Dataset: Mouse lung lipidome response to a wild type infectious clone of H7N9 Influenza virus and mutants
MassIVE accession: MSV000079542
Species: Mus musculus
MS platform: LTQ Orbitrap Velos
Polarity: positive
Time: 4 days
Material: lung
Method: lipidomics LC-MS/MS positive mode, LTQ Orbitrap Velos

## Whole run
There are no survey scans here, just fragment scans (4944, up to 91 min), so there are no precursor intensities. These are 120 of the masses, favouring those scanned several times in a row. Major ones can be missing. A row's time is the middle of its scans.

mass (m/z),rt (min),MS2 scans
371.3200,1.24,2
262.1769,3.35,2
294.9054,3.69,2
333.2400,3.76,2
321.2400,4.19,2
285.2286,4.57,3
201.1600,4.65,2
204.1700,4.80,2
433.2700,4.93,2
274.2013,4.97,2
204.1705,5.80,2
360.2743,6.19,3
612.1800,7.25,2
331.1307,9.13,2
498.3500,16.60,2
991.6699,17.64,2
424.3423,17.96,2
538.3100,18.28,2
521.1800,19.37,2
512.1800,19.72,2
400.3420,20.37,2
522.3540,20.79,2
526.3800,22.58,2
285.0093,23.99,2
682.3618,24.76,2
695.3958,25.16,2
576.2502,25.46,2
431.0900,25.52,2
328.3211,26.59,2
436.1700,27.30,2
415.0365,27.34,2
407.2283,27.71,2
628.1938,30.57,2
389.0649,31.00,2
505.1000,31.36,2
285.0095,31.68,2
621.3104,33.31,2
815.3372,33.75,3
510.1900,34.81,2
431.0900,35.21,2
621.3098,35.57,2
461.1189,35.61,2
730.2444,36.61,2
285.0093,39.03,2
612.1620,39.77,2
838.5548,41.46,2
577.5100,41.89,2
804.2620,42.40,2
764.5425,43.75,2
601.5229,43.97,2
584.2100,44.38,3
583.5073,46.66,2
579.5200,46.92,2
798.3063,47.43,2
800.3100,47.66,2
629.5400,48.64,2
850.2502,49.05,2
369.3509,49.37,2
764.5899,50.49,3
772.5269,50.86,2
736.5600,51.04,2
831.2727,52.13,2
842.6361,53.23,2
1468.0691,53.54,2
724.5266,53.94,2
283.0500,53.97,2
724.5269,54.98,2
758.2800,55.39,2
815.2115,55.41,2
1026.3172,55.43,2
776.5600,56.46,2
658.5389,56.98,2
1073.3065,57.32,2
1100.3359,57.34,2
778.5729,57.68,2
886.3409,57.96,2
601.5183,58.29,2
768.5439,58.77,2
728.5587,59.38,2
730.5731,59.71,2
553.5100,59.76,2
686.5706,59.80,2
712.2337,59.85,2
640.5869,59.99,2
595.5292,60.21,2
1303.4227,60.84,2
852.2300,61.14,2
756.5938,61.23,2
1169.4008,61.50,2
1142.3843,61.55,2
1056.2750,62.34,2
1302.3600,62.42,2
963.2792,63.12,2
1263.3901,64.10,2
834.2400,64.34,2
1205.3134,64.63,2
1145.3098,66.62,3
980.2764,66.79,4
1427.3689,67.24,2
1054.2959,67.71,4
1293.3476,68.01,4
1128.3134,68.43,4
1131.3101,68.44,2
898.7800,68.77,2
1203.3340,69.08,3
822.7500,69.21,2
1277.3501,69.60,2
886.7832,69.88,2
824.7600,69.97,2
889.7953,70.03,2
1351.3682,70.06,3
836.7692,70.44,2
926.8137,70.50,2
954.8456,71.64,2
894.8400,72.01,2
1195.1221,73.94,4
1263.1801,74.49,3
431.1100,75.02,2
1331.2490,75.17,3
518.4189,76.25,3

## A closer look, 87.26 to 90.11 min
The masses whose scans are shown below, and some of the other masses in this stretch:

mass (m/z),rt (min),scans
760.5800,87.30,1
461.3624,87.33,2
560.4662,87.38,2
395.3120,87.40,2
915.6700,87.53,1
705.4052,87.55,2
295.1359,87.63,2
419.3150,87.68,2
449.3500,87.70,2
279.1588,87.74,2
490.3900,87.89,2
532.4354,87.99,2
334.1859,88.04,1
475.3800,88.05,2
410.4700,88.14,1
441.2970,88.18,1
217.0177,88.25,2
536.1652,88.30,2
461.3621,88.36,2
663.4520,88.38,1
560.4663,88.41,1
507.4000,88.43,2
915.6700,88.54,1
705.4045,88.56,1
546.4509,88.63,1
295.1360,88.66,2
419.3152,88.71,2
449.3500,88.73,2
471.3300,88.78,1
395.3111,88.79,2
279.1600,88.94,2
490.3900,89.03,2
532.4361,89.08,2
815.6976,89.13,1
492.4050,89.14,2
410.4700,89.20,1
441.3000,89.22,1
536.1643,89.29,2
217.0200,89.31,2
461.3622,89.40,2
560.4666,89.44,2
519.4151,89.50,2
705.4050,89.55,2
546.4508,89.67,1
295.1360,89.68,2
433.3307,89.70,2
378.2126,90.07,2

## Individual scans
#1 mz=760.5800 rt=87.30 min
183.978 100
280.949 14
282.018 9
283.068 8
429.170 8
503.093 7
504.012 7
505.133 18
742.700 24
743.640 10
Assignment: Ion formula probably C42H83NO8P+. A better scan would help confirm this.

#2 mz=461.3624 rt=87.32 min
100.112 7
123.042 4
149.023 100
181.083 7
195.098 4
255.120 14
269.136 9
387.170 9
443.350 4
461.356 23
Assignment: Ion C29H49O4+, likely [M+H]+ of C29H48O4; structure open. A better scan would help confirm this.
Assigned peaks: 149.023 C8H5O3+
Candidates for C29H48O4 [M+H]+, with the chance of each: 0.13 1-O-decyl 2-O-undecyl benzene-1,2-dicarboxylate, CCCCCCCCCCCOC(=O)c1ccccc1C(=O)OCCCCCCCCCC; 0.08 2-henicosoxycarbonylbenzoic acid, CCCCCCCCCCCCCCCCCCCCCOC(=O)c1ccccc1C(=O)O; 0.79 other

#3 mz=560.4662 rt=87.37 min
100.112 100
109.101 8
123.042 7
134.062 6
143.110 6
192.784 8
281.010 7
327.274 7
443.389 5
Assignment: Ion formula probably C35H62NO4+. A better scan would help confirm this.
Assigned peaks: 100.112 C6H14N+; 109.101 C8H13+; 443.389 C30H51O2+

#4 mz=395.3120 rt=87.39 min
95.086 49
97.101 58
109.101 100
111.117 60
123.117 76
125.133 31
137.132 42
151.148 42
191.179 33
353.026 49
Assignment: By mass alone: 151.148 C11H19+, 137.132 C10H17+, 125.133 C9H17+, 123.117 C9H15+, 111.117 C8H15+, 109.101 C8H13+, 97.101 C7H13+, 95.086 C7H11+.

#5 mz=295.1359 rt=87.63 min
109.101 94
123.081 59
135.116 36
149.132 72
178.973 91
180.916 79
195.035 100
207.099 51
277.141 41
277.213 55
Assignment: Likely siloxane background ion. A better scan would help confirm this.

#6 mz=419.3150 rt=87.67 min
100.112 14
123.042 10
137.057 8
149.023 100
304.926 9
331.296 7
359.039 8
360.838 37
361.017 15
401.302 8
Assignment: [M+H]+ of C26H42O4; a weak lead is Diisononyl phthalate, CC(C)CCCCCCOC(=O)c1ccccc1C(=O)OCCCCCCC(C)C or something close to it.
Assigned peaks: 149.023 C8H5O3+
Candidates for C26H42O4 [M+H]+, with the chance of each: 0.50 Diisononyl phthalate, CC(C)CCCCCCOC(=O)c1ccccc1C(=O)OCCCCCCC(C)C; 0.50 other

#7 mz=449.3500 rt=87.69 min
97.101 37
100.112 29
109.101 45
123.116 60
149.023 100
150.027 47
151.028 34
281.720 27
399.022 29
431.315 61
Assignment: By mass alone: 123.116 C9H15+, 109.101 C8H13+, 100.112 C6H14N+, 97.101 C7H13+.

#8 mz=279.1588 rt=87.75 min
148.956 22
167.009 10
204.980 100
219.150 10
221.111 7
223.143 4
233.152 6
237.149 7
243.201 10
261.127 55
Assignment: Composition C16H23O4+; not identified further. A better scan would help confirm this. Some main peaks are unassigned, so the spectrum may be mixed.

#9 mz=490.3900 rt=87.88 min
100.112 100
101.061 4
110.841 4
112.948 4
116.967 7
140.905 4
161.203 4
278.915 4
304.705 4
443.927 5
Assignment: Ion formula probably C30H52NO4+. A better scan would help confirm this.
Assigned peaks: 100.112 C6H14N+
Candidates for C30H48O4 [M+NH4]+, with the chance of each: 0.08 Hederagenin, CC1(C)CCC2(C(=O)O)CCC3(C)C(=CCC4C5(C)CCC(O)C(C)(CO)C5CCC43C)C2C1; 0.05 Maslinic acid, CC1(C)CCC2(C(=O)O)CCC3(C)C(=CCC4C5(C)CC(O)C(O)C(C)(C)C5CCC43C)C2C1; 0.04 Corosolic acid, CC1CCC2(C(=O)O)CCC3(C)C(=CCC4C5(C)CC(O)C(O)C(C)(C)C5CCC43C)C2C1C; 0.83 other

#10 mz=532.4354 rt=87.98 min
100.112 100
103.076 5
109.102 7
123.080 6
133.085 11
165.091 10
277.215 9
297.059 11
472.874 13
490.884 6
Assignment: Ranked ion formulas (unconfirmed): C33H58NO4+ 0.78. Assuming C33H58NO4+: peaks explained: 277.215 C18H29O2+, 165.091 C10H13O2+, 123.080 C8H11O+, 109.102 C8H13+, 103.076 C5H11O2+, 100.112 C6H14N+.

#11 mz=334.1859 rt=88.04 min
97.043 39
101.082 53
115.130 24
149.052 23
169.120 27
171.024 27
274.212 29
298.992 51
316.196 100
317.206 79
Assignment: By mass alone: 101.082 C3H9N4+.

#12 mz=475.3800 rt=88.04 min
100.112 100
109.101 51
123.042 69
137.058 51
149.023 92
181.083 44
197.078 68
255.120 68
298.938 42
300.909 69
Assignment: By mass alone: 109.101 C8H13+, 100.112 C6H14N+.

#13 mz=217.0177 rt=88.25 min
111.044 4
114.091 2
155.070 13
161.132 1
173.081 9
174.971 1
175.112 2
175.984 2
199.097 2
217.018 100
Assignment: By mass alone: 111.044 C6H7O2+.

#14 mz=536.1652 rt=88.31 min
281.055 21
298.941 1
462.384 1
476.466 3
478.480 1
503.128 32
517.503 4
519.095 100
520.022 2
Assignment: Likely siloxane background ion. A better scan would help confirm this.

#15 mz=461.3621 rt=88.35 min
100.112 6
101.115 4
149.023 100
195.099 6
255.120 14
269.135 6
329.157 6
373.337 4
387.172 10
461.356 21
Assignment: Ion C29H49O4+, likely [M+H]+ of C29H48O4; structure open. A better scan would help confirm this.
Assigned peaks: 149.023 C8H5O3+
Candidates for C29H48O4 [M+H]+, with the chance of each: 0.13 1-O-decyl 2-O-undecyl benzene-1,2-dicarboxylate, CCCCCCCCCCCOC(=O)c1ccccc1C(=O)OCCCCCCCCCC; 0.08 2-henicosoxycarbonylbenzoic acid, CCCCCCCCCCCCCCCCCCCCCOC(=O)c1ccccc1C(=O)O; 0.79 other

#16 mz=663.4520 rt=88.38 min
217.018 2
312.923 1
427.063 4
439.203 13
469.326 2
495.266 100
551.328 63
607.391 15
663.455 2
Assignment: [M+H]+ of C42H63O4P, probably Tris(2,4-di-tert-butylphenyl)phosphate, CC(C)(C)c1ccc(OP(=O)(Oc2ccc(C(C)(C)C)cc2C(C)(C)C)Oc2ccc(C(C)(C)C)cc2C(C)(C)C)c(C(C)(C)C)c1.
Assigned peaks: 439.203 C26H32O4P+; 495.266 C30H40O4P+; 551.328 C34H48O4P+; 607.391 C38H56O4P+ (loss of C4H8); 663.455 precursor
Candidates for C42H63O4P [M+H]+, with the chance of each: 0.80 Tris(2,4-di-tert-butylphenyl)phosphate, CC(C)(C)c1ccc(OP(=O)(Oc2ccc(C(C)(C)C)cc2C(C)(C)C)Oc2ccc(C(C)(C)C)cc2C(C)(C)C)c(C(C)(C)C)c1; 0.04 tris(3,5-ditert-butylphenyl) phosphate, CC(C)(C)c1cc(OP(=O)(Oc2cc(C(C)(C)C)cc(C(C)(C)C)c2)Oc2cc(C(C)(C)C)cc(C(C)(C)C)c2)cc(C(C)(C)C)c1; 0.16 other

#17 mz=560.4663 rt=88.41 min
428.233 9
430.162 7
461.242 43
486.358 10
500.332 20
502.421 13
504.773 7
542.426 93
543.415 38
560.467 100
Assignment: Ion formula probably C35H62NO4+. A better scan would help confirm this. Some main peaks are unassigned, so the spectrum may be mixed.

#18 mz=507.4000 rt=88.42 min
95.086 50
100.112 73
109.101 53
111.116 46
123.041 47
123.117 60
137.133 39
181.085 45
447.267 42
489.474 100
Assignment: By mass alone: 137.133 C10H17+, 123.117 C9H15+, 111.116 C8H15+, 109.101 C8H13+, 100.112 C6H14N+, 95.086 C7H11+.

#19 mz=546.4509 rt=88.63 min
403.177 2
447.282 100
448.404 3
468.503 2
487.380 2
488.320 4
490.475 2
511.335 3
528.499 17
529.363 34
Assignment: Ion formula probably C34H60NO4+. A better scan would help confirm this. Some main peaks are unassigned, so the spectrum may be mixed.

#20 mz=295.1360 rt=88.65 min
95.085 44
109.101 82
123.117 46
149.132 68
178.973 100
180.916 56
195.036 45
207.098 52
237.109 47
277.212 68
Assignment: Likely siloxane background ion. A better scan would help confirm this.

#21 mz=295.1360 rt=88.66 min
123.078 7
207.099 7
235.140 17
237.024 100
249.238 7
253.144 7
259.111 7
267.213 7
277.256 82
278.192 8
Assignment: Likely siloxane background ion. A better scan would help confirm this.

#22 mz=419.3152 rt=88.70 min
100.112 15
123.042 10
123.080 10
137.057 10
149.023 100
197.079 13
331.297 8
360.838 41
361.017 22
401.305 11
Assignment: [M+H]+ of C26H42O4; a weak lead is Diisononyl phthalate, CC(C)CCCCCCOC(=O)c1ccccc1C(=O)OCCCCCCC(C)C or something close to it.
Assigned peaks: 123.080 C8H11O+; 149.023 C8H5O3+; 401.305 C26H41O3+ (loss of H2O)

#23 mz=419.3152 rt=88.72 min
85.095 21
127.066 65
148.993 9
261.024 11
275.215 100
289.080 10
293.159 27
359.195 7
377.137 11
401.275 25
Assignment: Composition C26H43O4+; not identified further. A better scan would help confirm this. Some main peaks are unassigned, so the spectrum may be mixed.

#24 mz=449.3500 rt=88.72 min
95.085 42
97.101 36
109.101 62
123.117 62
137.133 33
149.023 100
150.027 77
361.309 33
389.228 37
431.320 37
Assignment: By mass alone: 137.133 C10H17+, 123.117 C9H15+, 109.101 C8H13+, 97.101 C7H13+, 95.085 C7H11+.

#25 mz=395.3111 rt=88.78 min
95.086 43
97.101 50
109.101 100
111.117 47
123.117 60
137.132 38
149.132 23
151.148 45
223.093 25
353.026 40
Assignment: By mass alone: 151.148 C11H19+, 149.132 C11H17+, 137.132 C10H17+, 123.117 C9H15+, 111.117 C8H15+, 109.101 C8H13+, 97.101 C7H13+, 95.086 C7H11+.

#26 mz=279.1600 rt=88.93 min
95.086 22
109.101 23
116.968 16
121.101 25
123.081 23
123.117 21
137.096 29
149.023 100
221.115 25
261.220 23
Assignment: Ion formula probably C16H23O4+.
Assigned peaks: 95.086 C7H11+; 109.101 C8H13+; 121.101 C9H13+; 123.081 C8H11O+; 123.117 C9H15+; 137.096 C9H13O+; 149.023 C8H5O3+

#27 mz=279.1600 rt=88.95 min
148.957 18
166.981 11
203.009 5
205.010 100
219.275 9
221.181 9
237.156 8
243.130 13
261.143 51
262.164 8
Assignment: Ion formula probably C16H23O4+. A better scan would help confirm this. Some main peaks are unassigned, so the spectrum may be mixed.

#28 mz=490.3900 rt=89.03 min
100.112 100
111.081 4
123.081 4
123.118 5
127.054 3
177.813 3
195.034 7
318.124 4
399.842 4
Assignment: Ranked ion formulas (unconfirmed): C30H52NO4+ 0.25. By mass alone: 100.112 C6H14N+.

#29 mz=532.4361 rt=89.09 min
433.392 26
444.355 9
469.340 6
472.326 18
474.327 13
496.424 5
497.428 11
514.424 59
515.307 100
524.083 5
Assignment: Ion formula probably C33H58NO4+.

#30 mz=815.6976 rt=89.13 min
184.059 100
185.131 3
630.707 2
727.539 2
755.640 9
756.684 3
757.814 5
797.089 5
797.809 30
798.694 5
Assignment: Ion formula probably C47H96N2O6P+.

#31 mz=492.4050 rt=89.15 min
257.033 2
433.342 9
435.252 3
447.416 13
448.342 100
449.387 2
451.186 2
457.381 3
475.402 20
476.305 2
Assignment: Ion formula probably C30H54NO4+. A better scan would help confirm this.
Assigned peaks: 448.342 C27H46NO4+ (loss of C3H8); 475.402 C30H53NO3+•

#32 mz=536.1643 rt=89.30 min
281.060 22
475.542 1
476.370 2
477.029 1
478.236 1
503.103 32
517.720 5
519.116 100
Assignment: Likely siloxane background ion. A better scan would help confirm this.

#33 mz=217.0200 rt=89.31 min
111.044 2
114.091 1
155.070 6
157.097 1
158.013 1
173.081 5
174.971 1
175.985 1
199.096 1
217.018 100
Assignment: No annotation.

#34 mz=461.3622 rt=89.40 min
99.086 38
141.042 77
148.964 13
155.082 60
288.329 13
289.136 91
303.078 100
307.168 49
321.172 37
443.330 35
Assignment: Composition C29H49O4+; not identified further. A better scan would help confirm this. Some main peaks are unassigned, so the spectrum may be mixed.

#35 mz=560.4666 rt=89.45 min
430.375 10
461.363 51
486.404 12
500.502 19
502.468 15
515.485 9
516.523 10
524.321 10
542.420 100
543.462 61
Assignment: Ion formula probably C35H62NO4+. A better scan would help confirm this.

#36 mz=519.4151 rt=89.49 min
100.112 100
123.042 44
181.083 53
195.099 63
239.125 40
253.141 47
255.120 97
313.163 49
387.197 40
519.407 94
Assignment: By mass alone: 100.112 C6H14N+.

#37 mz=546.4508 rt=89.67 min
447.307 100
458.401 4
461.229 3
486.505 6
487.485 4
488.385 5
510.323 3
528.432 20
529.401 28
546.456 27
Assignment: Ion formula probably C34H60NO4+. A better scan would help confirm this. Some main peaks are unassigned, so the spectrum may be mixed.

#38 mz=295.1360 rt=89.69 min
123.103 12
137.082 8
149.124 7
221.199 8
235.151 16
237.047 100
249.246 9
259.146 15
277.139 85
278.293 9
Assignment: Likely siloxane background ion. A better scan would help confirm this.

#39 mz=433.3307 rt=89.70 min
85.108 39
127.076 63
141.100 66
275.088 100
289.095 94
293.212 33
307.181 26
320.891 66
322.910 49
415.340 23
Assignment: Ion formula probably C27H45O4+. Some main peaks are unassigned, so the spectrum may be mixed.

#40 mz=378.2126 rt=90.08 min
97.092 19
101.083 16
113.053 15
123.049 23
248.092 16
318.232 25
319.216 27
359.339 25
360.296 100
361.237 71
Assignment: Not annotated.

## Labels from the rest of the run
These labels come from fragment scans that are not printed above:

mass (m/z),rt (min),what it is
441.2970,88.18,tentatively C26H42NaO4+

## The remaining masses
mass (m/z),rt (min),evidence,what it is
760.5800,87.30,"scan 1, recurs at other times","tentatively C42H83NO8P+ (perhaps background, or a peak's tail)"
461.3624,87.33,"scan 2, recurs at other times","probably C29H48O4 [M+H]+ (perhaps background, or a peak's tail)"
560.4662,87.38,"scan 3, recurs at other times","tentatively C35H62NO4+ (perhaps background, or a peak's tail)"
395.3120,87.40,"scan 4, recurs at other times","unknown (perhaps background, or a peak's tail)"
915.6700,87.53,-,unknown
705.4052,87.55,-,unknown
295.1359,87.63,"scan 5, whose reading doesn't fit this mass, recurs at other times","unknown (perhaps background, or a peak's tail)"
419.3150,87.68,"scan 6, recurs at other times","tentatively Diisononyl phthalate or an isomer, C26H42O4 [M+H]+, usually a lab contaminant (perhaps background, or a peak's tail)"
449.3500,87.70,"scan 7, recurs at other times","unknown (perhaps background, or a peak's tail)"
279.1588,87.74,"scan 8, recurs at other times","probably C16H23O4+ (the spectrum may be mixed) (perhaps background, or a peak's tail)"
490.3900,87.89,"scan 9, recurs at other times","tentatively C30H52NO4+ (perhaps background, or a peak's tail)"
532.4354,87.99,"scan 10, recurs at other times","unknown (perhaps background, or a peak's tail)"
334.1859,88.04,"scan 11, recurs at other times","unknown (perhaps background, or a peak's tail)"
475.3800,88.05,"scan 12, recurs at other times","unknown (perhaps background, or a peak's tail)"
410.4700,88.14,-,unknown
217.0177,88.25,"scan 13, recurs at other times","unknown (perhaps background, or a peak's tail)"
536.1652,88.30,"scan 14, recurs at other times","probably a siloxane background ion (perhaps background, or a peak's tail)"
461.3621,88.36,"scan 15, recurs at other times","probably C29H48O4 [M+H]+ (perhaps background, or a peak's tail)"
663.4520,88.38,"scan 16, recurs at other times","likely Tris(2,4-di-tert-butylphenyl)phosphate, C42H63O4P [M+H]+, usually a lab contaminant (perhaps background, or a peak's tail)"
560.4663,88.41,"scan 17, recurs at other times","tentatively C35H62NO4+ (the spectrum may be mixed) (perhaps background, or a peak's tail)"
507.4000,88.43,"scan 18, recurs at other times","unknown (perhaps background, or a peak's tail)"
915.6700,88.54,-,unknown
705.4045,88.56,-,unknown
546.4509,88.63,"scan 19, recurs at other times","tentatively C34H60NO4+ (the spectrum may be mixed) (perhaps background, or a peak's tail)"
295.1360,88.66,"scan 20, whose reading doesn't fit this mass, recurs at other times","unknown (perhaps background, or a peak's tail)"
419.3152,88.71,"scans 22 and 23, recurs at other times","tentatively Diisononyl phthalate or an isomer, C26H42O4 [M+H]+, usually a lab contaminant (perhaps background, or a peak's tail)"
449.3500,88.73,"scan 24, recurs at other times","unknown (perhaps background, or a peak's tail)"
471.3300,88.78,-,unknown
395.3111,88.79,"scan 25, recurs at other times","unknown (perhaps background, or a peak's tail)"
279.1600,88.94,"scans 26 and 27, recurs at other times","tentatively C16H23O4+ (perhaps background, or a peak's tail)"
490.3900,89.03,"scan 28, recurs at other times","unknown (perhaps background, or a peak's tail)"
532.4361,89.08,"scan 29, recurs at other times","tentatively C33H58NO4+ (perhaps background, or a peak's tail)"
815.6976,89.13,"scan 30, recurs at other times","tentatively C47H96N2O6P+ (perhaps background, or a peak's tail)"
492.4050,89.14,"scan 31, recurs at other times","tentatively C30H54NO4+ (perhaps background, or a peak's tail)"
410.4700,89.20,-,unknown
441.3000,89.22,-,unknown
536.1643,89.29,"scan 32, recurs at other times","probably a siloxane background ion (perhaps background, or a peak's tail)"
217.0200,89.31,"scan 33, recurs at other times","unknown (perhaps background, or a peak's tail)"
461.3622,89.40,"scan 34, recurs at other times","probably C29H49O4+ (the spectrum may be mixed) (perhaps background, or a peak's tail)"
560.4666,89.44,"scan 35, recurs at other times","tentatively C35H62NO4+ (perhaps background, or a peak's tail)"
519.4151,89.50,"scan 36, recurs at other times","unknown (perhaps background, or a peak's tail)"
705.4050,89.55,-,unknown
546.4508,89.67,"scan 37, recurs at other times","tentatively C34H60NO4+ (the spectrum may be mixed) (perhaps background, or a peak's tail)"
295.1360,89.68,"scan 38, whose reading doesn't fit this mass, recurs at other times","unknown (perhaps background, or a peak's tail)"
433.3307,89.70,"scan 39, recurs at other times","tentatively C27H45O4+ (the spectrum may be mixed) (perhaps background, or a peak's tail)"
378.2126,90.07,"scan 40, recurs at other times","unknown (perhaps background, or a peak's tail)"